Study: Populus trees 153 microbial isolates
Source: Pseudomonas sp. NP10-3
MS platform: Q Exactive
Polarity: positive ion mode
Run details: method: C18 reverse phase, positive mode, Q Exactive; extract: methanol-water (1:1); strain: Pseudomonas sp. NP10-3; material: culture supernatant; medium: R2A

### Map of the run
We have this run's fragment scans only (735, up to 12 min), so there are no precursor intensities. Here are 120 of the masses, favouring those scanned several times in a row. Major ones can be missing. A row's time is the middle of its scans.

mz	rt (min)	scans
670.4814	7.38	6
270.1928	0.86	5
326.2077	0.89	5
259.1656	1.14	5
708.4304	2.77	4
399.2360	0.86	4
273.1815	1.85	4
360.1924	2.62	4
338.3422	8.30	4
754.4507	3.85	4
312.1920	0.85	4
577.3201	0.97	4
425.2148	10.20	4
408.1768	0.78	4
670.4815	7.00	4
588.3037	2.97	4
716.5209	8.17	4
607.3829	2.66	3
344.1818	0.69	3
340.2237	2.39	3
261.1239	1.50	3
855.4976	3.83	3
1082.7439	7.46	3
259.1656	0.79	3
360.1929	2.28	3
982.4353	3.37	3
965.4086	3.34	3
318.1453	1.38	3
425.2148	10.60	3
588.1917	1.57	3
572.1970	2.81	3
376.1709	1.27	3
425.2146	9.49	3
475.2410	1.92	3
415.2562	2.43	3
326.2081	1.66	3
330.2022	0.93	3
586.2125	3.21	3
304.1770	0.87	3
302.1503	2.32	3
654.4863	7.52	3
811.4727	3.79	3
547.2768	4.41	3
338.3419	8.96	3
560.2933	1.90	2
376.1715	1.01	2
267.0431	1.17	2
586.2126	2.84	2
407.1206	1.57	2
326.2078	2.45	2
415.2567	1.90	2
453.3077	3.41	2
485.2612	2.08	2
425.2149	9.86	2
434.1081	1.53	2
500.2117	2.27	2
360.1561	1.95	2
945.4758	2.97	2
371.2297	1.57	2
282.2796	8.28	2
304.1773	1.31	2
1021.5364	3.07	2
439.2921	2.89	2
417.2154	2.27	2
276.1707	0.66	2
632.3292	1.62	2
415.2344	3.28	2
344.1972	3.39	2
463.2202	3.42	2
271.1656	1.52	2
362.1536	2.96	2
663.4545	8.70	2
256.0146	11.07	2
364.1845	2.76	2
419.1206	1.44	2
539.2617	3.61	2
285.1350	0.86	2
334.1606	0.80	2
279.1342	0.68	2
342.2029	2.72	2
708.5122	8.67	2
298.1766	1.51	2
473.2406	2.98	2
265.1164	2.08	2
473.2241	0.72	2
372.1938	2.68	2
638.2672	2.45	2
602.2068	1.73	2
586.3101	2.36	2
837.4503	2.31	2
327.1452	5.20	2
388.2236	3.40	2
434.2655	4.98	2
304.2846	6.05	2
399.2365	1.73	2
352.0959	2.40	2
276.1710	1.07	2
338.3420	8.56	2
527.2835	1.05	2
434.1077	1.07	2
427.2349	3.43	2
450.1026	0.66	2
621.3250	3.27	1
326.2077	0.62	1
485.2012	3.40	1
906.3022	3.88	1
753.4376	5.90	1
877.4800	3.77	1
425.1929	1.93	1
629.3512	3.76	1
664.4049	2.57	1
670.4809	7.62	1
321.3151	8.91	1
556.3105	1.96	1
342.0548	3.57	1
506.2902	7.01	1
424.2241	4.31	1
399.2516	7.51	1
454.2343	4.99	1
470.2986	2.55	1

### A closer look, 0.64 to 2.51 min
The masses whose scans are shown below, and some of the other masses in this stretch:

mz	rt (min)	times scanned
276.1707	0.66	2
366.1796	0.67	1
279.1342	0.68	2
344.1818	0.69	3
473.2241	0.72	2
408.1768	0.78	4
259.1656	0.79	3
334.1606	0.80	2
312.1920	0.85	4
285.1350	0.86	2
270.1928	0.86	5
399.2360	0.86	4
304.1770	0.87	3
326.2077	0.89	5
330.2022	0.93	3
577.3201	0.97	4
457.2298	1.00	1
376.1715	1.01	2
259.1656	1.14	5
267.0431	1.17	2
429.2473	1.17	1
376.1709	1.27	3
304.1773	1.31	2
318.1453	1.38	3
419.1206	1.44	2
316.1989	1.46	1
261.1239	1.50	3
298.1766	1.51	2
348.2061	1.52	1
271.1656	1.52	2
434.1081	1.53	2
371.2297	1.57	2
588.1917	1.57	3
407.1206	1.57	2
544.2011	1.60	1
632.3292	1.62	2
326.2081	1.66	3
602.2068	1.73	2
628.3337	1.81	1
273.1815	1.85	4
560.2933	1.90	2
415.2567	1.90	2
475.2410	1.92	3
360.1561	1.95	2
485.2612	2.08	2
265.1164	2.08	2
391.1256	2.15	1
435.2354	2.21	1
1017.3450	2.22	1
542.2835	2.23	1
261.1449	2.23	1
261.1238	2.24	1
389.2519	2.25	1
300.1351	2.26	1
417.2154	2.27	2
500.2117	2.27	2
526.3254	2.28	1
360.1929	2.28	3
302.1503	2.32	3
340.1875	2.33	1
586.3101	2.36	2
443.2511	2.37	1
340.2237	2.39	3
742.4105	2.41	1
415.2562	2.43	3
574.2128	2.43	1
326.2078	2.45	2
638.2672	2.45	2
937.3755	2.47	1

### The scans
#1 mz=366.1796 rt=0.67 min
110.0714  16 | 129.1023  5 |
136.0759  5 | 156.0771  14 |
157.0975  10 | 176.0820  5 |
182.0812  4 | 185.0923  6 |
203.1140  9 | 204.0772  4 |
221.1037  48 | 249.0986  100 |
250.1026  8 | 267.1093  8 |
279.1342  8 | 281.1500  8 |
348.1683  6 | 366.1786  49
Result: Ion C16H24N5O5+, likely [M+H]+ of C16H23N5O5; structure open. Confidence 0.73.
Peaks: 110.0714 C5H8N3+; 129.1023 C6H13N2O+; 136.0759 C8H10NO+; 156.0771 C6H10N3O2+; 157.0975 C7H13N2O2+; 176.0820 C9H10N3O+; 185.0923 C8H13N2O3+; 203.1140 C7H15N4O3+; 204.0772 C10H10N3O2+; 221.1037 C10H13N4O2+; 249.0986 C11H13N4O3+; 267.1093 C11H15N4O4+ loss of C5H9NO; 279.1342 C14H19N2O4+ loss of C2H5N3O; 281.1500 C14H21N2O4+ loss of C2H3N3O; 348.1683 C16H22N5O4+ loss of H2O; 366.1786 C16H24N5O5+ (precursor)

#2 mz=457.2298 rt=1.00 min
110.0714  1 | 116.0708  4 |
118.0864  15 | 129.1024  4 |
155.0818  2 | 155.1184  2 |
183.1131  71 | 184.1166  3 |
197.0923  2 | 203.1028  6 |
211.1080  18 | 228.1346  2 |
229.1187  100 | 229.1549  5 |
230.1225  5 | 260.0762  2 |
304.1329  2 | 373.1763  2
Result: Tentative composition C20H33N4O8+. Confidence 0.79. Likely class: Carboxylic acids and derivatives.
Peaks: 118.0864 C5H12NO2+; 183.1131 C9H15N2O2+; 203.1028 C8H15N2O4+; 211.1080 C10H15N2O3+; 229.1187 C10H17N2O4+; 229.1549 C11H21N2O3+

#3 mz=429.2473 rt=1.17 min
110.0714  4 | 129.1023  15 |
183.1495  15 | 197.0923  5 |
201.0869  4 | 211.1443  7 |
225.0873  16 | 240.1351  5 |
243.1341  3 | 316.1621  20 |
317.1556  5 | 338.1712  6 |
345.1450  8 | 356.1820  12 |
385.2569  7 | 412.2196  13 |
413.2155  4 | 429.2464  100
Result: Mass differences fit CO2 to 385.2569. Small ions: 129.1023 C6H13N2O+, 110.0714 C5H8N3+. Often a marker: 110.0714 (histidine immonium); isomers are possible. No confident formula. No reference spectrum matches.

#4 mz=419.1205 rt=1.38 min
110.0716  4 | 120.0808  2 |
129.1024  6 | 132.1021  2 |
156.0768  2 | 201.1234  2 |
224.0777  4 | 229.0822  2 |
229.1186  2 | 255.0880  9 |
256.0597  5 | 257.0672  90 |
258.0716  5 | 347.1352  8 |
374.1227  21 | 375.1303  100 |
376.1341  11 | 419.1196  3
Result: Mass differences fit CO2 to 375.1303, C6H10O5 to 257.0672. Small ions: 129.1024 C6H13N2O+. Formula candidates: C19H23N4O3S2+, score 0.49; C18H19N4O8+, score 0.18. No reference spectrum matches.

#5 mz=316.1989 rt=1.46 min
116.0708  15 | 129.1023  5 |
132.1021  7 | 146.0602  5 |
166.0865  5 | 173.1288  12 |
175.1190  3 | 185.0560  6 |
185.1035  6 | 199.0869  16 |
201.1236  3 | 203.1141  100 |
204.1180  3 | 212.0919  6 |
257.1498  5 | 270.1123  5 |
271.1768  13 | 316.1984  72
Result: Mass differences fit CH3NO to 271.1768. Small ions: 173.1288 C8H17N2O2+, 132.1021 C6H14NO2+, 116.0708 C5H10NO2+. No confident formula. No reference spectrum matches.

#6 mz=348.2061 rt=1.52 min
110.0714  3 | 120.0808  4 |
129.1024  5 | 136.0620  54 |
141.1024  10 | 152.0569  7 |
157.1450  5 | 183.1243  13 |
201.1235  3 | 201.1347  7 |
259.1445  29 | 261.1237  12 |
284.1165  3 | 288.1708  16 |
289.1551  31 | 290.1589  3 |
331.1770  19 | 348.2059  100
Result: Small ions: 157.1450 C7H17N4+, 141.1024 C7H13N2O+, 136.0620 C5H6N5+, 129.1024 C6H13N2O+, 120.0808 C8H10N+, 110.0714 C5H8N3+. Often a marker: 136.0620 (protonated adenine); isomers are possible. No confident formula. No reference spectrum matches.

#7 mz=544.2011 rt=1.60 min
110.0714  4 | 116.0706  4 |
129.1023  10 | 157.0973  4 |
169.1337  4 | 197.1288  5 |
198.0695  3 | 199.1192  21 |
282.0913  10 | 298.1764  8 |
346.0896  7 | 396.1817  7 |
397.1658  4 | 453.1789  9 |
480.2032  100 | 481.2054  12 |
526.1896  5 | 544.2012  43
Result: Tentative composition C21H34N7O6S2+. Confidence 0.58.
Peaks: 110.0714 C5H8N3+; 129.1023 C6H13N2O+; 197.1288 C10H17N2O2+; 199.1192 C8H15N4O2+; 298.1764 C14H24N3O4+; 346.0896 C13H20N3O4S2+; 396.1817 C16H26N7O3S+; 480.2032 C20H30N7O5S+ loss of CH4OS; 526.1896 C21H32N7O5S2+ loss of H2O; 544.2012 C21H34N7O6S2+ (precursor)

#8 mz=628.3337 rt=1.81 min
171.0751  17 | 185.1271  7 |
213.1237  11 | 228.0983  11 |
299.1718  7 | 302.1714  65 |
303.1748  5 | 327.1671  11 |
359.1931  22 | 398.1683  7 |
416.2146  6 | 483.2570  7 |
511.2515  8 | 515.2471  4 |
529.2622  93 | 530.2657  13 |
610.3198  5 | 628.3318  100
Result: Tentative composition C27H46N7O10+. Confidence 0.51.
Peaks: 171.0751 C5H9N5O2+•; 213.1237 C10H17N2O3+; 228.0983 C9H14N3O4+; 299.1718 C13H23N4O4+; 302.1714 C13H24N3O5+; 327.1671 C14H23N4O5+; 398.1683 C16H24N5O7+; 416.2146 C17H30N5O7+; 483.2570 C21H35N6O7+; 511.2515 C22H35N6O8+; 515.2471 C21H35N6O9+; 529.2622 C22H37N6O9+ loss of C5H9NO; 610.3198 C27H44N7O9+ loss of H2O; 628.3318 C27H46N7O10+ (precursor)

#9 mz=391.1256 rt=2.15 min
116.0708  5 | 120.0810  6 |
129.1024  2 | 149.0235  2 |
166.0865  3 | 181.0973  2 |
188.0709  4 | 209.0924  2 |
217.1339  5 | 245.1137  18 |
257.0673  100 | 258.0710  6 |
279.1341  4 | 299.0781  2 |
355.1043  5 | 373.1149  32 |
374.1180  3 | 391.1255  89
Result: Ion C17H19N4O7+, likely [M+H]+ of C17H18N4O7; structure open. Confidence 0.99. Likely class: Pteridines and derivatives.
Peaks: 116.0708 C5H10NO2+; 120.0810 C8H10N+; 217.1339 C13H17N2O+; 257.0673 C12H9N4O3+; 355.1043 C17H15N4O5+ loss of 2 H2O; 373.1149 C17H17N4O6+ loss of H2O; 391.1255 C17H19N4O7+ (precursor)

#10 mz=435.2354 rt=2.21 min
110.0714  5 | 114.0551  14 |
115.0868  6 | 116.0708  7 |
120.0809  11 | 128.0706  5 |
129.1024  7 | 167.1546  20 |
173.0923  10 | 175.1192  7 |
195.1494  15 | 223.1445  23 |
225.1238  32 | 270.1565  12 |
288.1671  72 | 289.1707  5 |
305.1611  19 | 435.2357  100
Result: Ion C20H31N6O5+, likely [M+H]+ of C20H30N6O5; structure open. Confidence 0.99.
Peaks: 110.0714 C5H8N3+; 114.0551 C5H8NO2+; 115.0868 C5H11N2O+; 116.0708 C5H10NO2+; 120.0809 C8H10N+; 128.0706 C6H10NO2+; 129.1024 C6H13N2O+; 167.1546 C10H19N2+; 173.0923 C7H13N2O3+; 175.1192 C6H15N4O2+; 195.1494 C11H19N2O+; 223.1445 C12H19N2O2+; 225.1238 C11H17N2O3+; 270.1565 C11H20N5O3+; 288.1671 C11H22N5O4+; 305.1611 C15H21N4O3+; 435.2357 C20H31N6O5+ (precursor)

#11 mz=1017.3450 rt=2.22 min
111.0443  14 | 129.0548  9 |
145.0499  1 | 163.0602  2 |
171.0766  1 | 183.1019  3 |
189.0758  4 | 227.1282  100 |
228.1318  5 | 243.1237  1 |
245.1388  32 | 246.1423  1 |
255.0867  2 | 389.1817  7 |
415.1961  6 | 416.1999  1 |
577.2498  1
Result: Small ions: 129.0548 C6H9O3+, 111.0443 C6H7O2+. No confident formula. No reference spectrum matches.

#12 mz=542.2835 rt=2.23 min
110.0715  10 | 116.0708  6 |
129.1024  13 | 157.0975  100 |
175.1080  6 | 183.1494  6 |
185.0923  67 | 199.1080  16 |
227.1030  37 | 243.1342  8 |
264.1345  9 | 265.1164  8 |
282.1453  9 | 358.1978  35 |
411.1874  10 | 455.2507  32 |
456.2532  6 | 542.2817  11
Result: Ion C24H40N5O9+, likely [M+H]+ of C24H39N5O9; structure open. Confidence 0.97. Likely class: Polypeptides.
Structure candidates for C24H39N5O9 [M+H]+, most likely first: CC(C)CC(NC(=O)C(CCC(=O)O)NC(=O)C1CCCN1C(=O)C1CCCN1C(=O)C(N)CO)C(=O)O (in silico) (0.12); CCC(C)C(NC(=O)C(CCC(=O)O)NC(=O)C1CCCN1C(=O)C1CCCN1C(=O)C(N)CO)C(=O)O (in silico) (0.08); other (0.80)
Peaks: 110.0715 C5H8N3+; 116.0708 C5H10NO2+; 129.1024 C6H13N2O+; 157.0975 C7H13N2O2+; 175.1080 C7H15N2O3+; 183.1494 C10H19N2O+; 185.0923 C8H13N2O3+; 199.1080 C9H15N2O3+; 227.1030 C10H15N2O4+; 243.1342 C11H19N2O4+; 264.1345 C13H18N3O3+; 282.1453 C13H20N3O4+; 358.1978 C16H28N3O6+; 411.1874 C18H27N4O7+; 455.2507 C21H35N4O7+ loss of C3H5NO2; 542.2817 C24H40N5O9+ (precursor)

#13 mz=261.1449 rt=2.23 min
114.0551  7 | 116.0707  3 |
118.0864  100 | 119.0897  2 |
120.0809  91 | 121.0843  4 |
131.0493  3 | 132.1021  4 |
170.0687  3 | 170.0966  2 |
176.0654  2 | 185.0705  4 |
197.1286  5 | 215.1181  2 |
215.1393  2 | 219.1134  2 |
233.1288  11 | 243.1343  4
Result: Tentative composition C11H21N2O5+. Confidence 0.64. Likely class: Carboxylic acids and derivatives.
Peaks: 114.0551 C5H8NO2+; 118.0864 C5H12NO2+; 120.0809 C8H10N+; 197.1286 C10H17N2O2+ loss of CH2O2 + H2O

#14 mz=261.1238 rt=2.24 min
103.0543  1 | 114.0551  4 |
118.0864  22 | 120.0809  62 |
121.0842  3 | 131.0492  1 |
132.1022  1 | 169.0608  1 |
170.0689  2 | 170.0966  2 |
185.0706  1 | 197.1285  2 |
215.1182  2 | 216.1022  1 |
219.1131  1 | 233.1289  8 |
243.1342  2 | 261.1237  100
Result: Formula C14H16N2O3, ion [M+H]+. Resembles cyclo(Phe-4-Hyp) (O=C1NC(Cc2ccccc2)C(=O)N2CC(O)CC12) but not peak for peak; possibly an isomer. Class: Organic acids and derivatives > Carboxylic acids and derivatives.
Peaks: 103.0543 C8H7+; 114.0551 C5H8NO2+; 120.0809 C8H10N+; 131.0492 C9H7O+; 215.1182 C13H15N2O+ loss of CH2O2; 233.1289 C13H17N2O2+ loss of CO; 261.1237 C14H17N2O3+ (precursor)

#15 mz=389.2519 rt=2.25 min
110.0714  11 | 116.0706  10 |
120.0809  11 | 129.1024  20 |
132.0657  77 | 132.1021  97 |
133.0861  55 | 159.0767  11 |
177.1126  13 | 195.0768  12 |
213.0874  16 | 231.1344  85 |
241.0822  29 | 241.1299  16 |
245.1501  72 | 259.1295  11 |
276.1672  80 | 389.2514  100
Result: Ion C16H33N6O5+, likely [M+H]+ of C16H32N6O5; structure open. Confidence 0.87.
Peaks: 110.0714 C5H8N3+; 116.0706 C5H10NO2+; 120.0809 C8H10N+; 129.1024 C6H13N2O+; 132.0657 C5H10NO3+; 132.1021 C6H14NO2+; 133.0861 C6H13O3+; 159.0767 C6H11N2O3+; 177.1126 C8H17O4+; 195.0768 C9H11N2O3+; 213.0874 C9H13N2O4+; 231.1344 C10H19N2O4+; 241.1299 C10H17N4O3+; 245.1501 C11H21N2O4+; 259.1295 C11H19N2O5+; 276.1672 C10H22N5O4+; 389.2514 C16H33N6O5+ (precursor)

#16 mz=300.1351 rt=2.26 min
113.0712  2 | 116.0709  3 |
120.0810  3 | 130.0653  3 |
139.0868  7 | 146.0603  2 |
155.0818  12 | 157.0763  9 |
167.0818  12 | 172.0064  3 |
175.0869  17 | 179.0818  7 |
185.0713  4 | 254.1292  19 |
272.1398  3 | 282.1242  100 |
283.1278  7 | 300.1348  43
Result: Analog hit: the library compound | CC(C)CC1NC(=O)C2CC3(O)c4ccccc4NC3N2C1=O | [M+H]+ | delta -16.0313 | -CH4. That gives C16H17N3O3 ([M+H]+). Treat the relationship as a lead only.
Peaks: 120.0810 C8H10N+; 130.0653 C9H8N+; 139.0868 C7H11N2O+; 146.0603 C9H8NO+; 155.0818 C7H11N2O2+; 157.0763 C10H9N2+; 167.0818 C8H11N2O2+; 175.0869 C10H11N2O+; 179.0818 C9H11N2O2+; 185.0713 C11H9N2O+; 254.1292 C15H16N3O+ loss of CH2O2; 272.1398 C15H18N3O2+ loss of CO; 282.1242 C16H16N3O2+ loss of H2O; 300.1348 C16H18N3O3+ (precursor)

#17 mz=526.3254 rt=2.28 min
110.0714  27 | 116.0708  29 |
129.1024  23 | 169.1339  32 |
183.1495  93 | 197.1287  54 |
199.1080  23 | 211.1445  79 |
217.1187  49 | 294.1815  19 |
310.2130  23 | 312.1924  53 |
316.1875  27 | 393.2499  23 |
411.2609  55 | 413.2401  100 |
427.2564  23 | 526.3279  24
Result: Ion C25H44N5O7+, likely [M+H]+ of C25H43N5O7; structure open. Confidence 1.00. Likely class: Polypeptides.
Peaks: 110.0714 C5H8N3+; 116.0708 C5H10NO2+; 129.1024 C6H13N2O+; 169.1339 C9H17N2O+; 183.1495 C10H19N2O+; 197.1287 C10H17N2O2+; 199.1080 C9H15N2O3+; 211.1445 C11H19N2O2+; 217.1187 C9H17N2O4+; 294.1815 C15H24N3O3+; 310.2130 C16H28N3O3+; 312.1924 C15H26N3O4+; 316.1875 C14H26N3O5+; 393.2499 C20H33N4O4+; 411.2609 C20H35N4O5+; 413.2401 C19H33N4O6+; 427.2564 C20H35N4O6+ loss of C5H9NO; 526.3279 C25H44N5O7+ (precursor)

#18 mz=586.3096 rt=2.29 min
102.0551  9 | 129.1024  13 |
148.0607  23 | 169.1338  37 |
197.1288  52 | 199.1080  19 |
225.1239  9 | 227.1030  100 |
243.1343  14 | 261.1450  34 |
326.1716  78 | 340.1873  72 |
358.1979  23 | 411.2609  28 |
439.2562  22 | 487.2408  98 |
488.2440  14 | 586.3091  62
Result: Ion C26H44N5O10+, likely [M+H]+ of C26H43N5O10; structure open. Confidence 0.98. Likely class: Polypeptides.
Peaks: 102.0551 C4H8NO2+; 129.1024 C6H13N2O+; 148.0607 C5H10NO4+; 169.1338 C9H17N2O+; 197.1288 C10H17N2O2+; 199.1080 C9H15N2O3+; 225.1239 C11H17N2O3+; 227.1030 C10H15N2O4+; 243.1343 C11H19N2O4+; 261.1450 C11H21N2O5+; 326.1716 C15H24N3O5+; 340.1873 C16H26N3O5+; 358.1979 C16H28N3O6+; 439.2562 C21H35N4O6+; 487.2408 C21H35N4O9+ loss of C5H9NO; 586.3091 C26H44N5O10+ (precursor)

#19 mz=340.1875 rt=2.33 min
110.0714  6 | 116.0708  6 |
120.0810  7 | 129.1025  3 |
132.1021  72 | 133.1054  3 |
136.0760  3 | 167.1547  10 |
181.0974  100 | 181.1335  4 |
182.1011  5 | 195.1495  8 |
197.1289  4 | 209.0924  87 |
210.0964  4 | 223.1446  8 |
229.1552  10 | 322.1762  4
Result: Composition C16H26N3O5+; not identified further. Possibly formed in the source. Confidence 0.93.
Peaks: 110.0714 C5H8N3+; 116.0708 C5H10NO2+; 120.0810 C8H10N+; 132.1021 C6H14NO2+; 167.1547 C10H19N2+; 181.0974 C9H13N2O2+; 195.1495 C11H19N2O+; 197.1289 C10H17N2O2+; 209.0924 C10H13N2O3+; 223.1446 C12H19N2O2+; 229.1552 C11H21N2O3+; 322.1762 C16H24N3O4+ loss of H2O

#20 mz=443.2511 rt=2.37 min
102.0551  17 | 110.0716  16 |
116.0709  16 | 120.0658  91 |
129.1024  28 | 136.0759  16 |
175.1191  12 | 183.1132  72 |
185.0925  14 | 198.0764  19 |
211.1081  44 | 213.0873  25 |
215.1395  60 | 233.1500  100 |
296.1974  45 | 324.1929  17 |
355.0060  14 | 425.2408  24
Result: Ion C20H35N4O7+, likely [M+H]+ of C20H34N4O7; structure open. Confidence 0.94.
Peaks: 102.0551 C4H8NO2+; 110.0716 C5H8N3+; 116.0709 C5H10NO2+; 120.0658 C4H10NO3+; 129.1024 C6H13N2O+; 136.0759 C8H10NO+; 175.1191 C6H15N4O2+; 183.1132 C9H15N2O2+; 185.0925 C8H13N2O3+; 198.0764 C9H12NO4+; 211.1081 C10H15N2O3+; 213.0873 C9H13N2O4+; 215.1395 C10H19N2O3+; 233.1500 C10H21N2O4+; 296.1974 C15H26N3O3+; 324.1929 C16H26N3O4+; 425.2408 C20H33N4O6+ loss of H2O

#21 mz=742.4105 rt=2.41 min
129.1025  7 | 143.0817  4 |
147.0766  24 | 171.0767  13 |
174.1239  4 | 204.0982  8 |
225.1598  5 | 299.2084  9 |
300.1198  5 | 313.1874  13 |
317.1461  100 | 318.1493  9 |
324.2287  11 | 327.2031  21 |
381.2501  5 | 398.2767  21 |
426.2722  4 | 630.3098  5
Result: Tentative composition C32H56N9O11+. Confidence 0.78.
Peaks: 129.1025 C6H13N2O+; 143.0817 C6H11N2O2+; 147.0766 C5H11N2O3+; 171.0767 C7H11N2O3+; 174.1239 C7H16N3O2+; 204.0982 C7H14N3O4+; 225.1598 C12H21N2O2+; 299.2084 C14H27N4O3+; 324.2287 C17H30N3O3+; 630.3098 C26H44N7O11+

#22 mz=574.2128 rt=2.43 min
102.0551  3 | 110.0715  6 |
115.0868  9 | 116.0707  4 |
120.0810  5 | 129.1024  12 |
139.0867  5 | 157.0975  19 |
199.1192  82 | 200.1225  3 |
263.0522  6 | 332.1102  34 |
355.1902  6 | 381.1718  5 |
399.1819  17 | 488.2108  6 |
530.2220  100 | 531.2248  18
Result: Ion C28H26F2N9O3+; neutral C28H25F2N9O3, RDBE 20; structure open.
Peaks: 110.0715 C5H8N3+; 115.0868 C5H11N2O+; 120.0810 C8H10N+; 129.1024 C6H13N2O+; 139.0867 C7H11N2O+; 157.0975 C7H13N2O2+; 199.1192 C8H15N4O2+; 263.0522 C14H9F2O3+; 332.1102 C18H16F2NO3+; 488.2108 C25H24F2N9+ loss of C3H2O3; 530.2220 C27H26F2N9O+ loss of CO2

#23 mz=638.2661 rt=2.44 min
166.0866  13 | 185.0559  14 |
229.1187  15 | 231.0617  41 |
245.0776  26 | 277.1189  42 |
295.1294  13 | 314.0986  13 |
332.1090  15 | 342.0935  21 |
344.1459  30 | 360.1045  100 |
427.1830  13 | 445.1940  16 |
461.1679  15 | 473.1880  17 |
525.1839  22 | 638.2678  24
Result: Ion C28H40N5O12+, likely [M+H]+ of C28H39N5O12; structure open. Confidence 1.00. Likely class: Carboxylic acids and derivatives.
Peaks: 166.0866 C9H12NO2+; 185.0559 C7H9N2O4+; 229.1187 C10H17N2O4+; 231.0617 C8H11N2O6+; 245.0776 C9H13N2O6+; 277.1189 C14H17N2O4+; 295.1294 C14H19N2O5+; 314.0986 C12H16N3O7+; 332.1090 C12H18N3O8+; 342.0935 C13H16N3O8+; 344.1459 C14H22N3O7+; 360.1045 C13H18N3O9+; 445.1940 C18H29N4O9+; 461.1679 C21H25N4O8+; 473.1880 C19H29N4O10+; 525.1839 C22H29N4O11+; 638.2678 C28H40N5O12+ (precursor)

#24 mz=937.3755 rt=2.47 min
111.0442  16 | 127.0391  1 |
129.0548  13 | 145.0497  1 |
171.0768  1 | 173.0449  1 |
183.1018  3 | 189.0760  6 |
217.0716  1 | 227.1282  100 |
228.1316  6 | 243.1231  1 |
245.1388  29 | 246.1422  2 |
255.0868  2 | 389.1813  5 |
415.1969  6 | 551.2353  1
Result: Small ions: 129.0548 C6H9O3+, 111.0442 C6H7O2+. No confident formula. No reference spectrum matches.

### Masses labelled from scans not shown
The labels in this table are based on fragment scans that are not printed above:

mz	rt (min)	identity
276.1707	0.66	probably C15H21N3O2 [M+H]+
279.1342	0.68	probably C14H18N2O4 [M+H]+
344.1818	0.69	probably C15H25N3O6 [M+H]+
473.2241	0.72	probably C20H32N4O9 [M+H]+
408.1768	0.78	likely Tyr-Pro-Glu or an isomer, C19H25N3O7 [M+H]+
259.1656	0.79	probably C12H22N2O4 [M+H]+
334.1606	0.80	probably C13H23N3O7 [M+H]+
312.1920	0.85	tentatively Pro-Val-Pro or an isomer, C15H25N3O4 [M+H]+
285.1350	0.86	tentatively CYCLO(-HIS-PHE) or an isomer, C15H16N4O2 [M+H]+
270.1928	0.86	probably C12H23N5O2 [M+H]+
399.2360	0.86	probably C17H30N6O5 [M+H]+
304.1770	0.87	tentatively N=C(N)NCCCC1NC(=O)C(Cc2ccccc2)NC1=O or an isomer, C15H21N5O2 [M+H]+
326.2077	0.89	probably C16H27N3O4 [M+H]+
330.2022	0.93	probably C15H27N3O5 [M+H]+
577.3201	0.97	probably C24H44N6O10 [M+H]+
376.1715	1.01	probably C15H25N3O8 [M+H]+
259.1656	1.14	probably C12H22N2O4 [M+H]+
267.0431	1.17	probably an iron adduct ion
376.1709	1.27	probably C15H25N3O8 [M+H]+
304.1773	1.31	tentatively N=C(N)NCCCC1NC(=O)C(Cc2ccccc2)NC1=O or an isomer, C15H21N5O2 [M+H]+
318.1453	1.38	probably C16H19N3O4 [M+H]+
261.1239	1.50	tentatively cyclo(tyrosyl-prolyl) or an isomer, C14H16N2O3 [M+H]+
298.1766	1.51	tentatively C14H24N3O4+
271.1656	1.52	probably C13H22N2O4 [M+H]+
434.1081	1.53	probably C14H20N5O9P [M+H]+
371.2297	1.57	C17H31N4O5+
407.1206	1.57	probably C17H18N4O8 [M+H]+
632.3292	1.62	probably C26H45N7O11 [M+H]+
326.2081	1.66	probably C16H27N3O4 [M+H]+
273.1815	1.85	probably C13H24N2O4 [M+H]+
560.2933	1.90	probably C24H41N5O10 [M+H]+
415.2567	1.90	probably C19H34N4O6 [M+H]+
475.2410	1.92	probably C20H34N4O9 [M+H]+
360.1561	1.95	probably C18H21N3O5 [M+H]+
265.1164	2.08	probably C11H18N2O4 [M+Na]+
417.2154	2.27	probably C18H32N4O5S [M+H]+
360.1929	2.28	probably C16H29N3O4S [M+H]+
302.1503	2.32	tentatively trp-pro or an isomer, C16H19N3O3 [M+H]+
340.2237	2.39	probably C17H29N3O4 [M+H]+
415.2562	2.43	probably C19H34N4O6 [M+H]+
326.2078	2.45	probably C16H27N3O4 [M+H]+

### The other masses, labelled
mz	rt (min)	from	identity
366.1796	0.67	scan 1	probably C16H23N5O5 [M+H]+
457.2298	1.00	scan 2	tentatively C20H33N4O8+
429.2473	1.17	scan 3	unknown
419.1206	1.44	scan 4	unknown
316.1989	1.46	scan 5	unknown
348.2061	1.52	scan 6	unknown
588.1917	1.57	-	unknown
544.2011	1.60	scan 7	tentatively C21H34N7O6S2+
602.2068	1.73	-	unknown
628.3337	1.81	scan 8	tentatively C27H46N7O10+
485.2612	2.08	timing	probably [2M+H]+ of the molecule that gives 265.1164 (C11H18N2O4)
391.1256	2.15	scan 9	probably C17H18N4O7 [M+H]+
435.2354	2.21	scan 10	probably C20H30N6O5 [M+H]+
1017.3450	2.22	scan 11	unknown
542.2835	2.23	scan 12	probably C24H39N5O9 [M+H]+
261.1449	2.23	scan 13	tentatively C11H21N2O5+
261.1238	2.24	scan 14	tentatively cyclo(Phe-4-Hyp) or an isomer, C14H16N2O3 [M+H]+
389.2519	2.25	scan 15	probably C16H32N6O5 [M+H]+
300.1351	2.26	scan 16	probably C16H17N3O3 [M+H]+
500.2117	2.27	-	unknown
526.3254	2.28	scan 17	probably C25H43N5O7 [M+H]+
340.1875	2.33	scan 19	C16H26N3O5+
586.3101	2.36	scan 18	probably C26H43N5O10 [M+H]+
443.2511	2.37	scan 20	probably C20H34N4O7 [M+H]+
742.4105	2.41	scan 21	tentatively C32H56N9O11+
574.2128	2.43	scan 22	C28H26F2N9O3+
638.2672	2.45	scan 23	probably C28H39N5O12 [M+H]+
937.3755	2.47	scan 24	unknown

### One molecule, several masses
- At 2.08 min, 2 masses probably come from one molecule, C11H18N2O4: 265.1164 [M+Na]+ and 485.2612 [2M+H]+.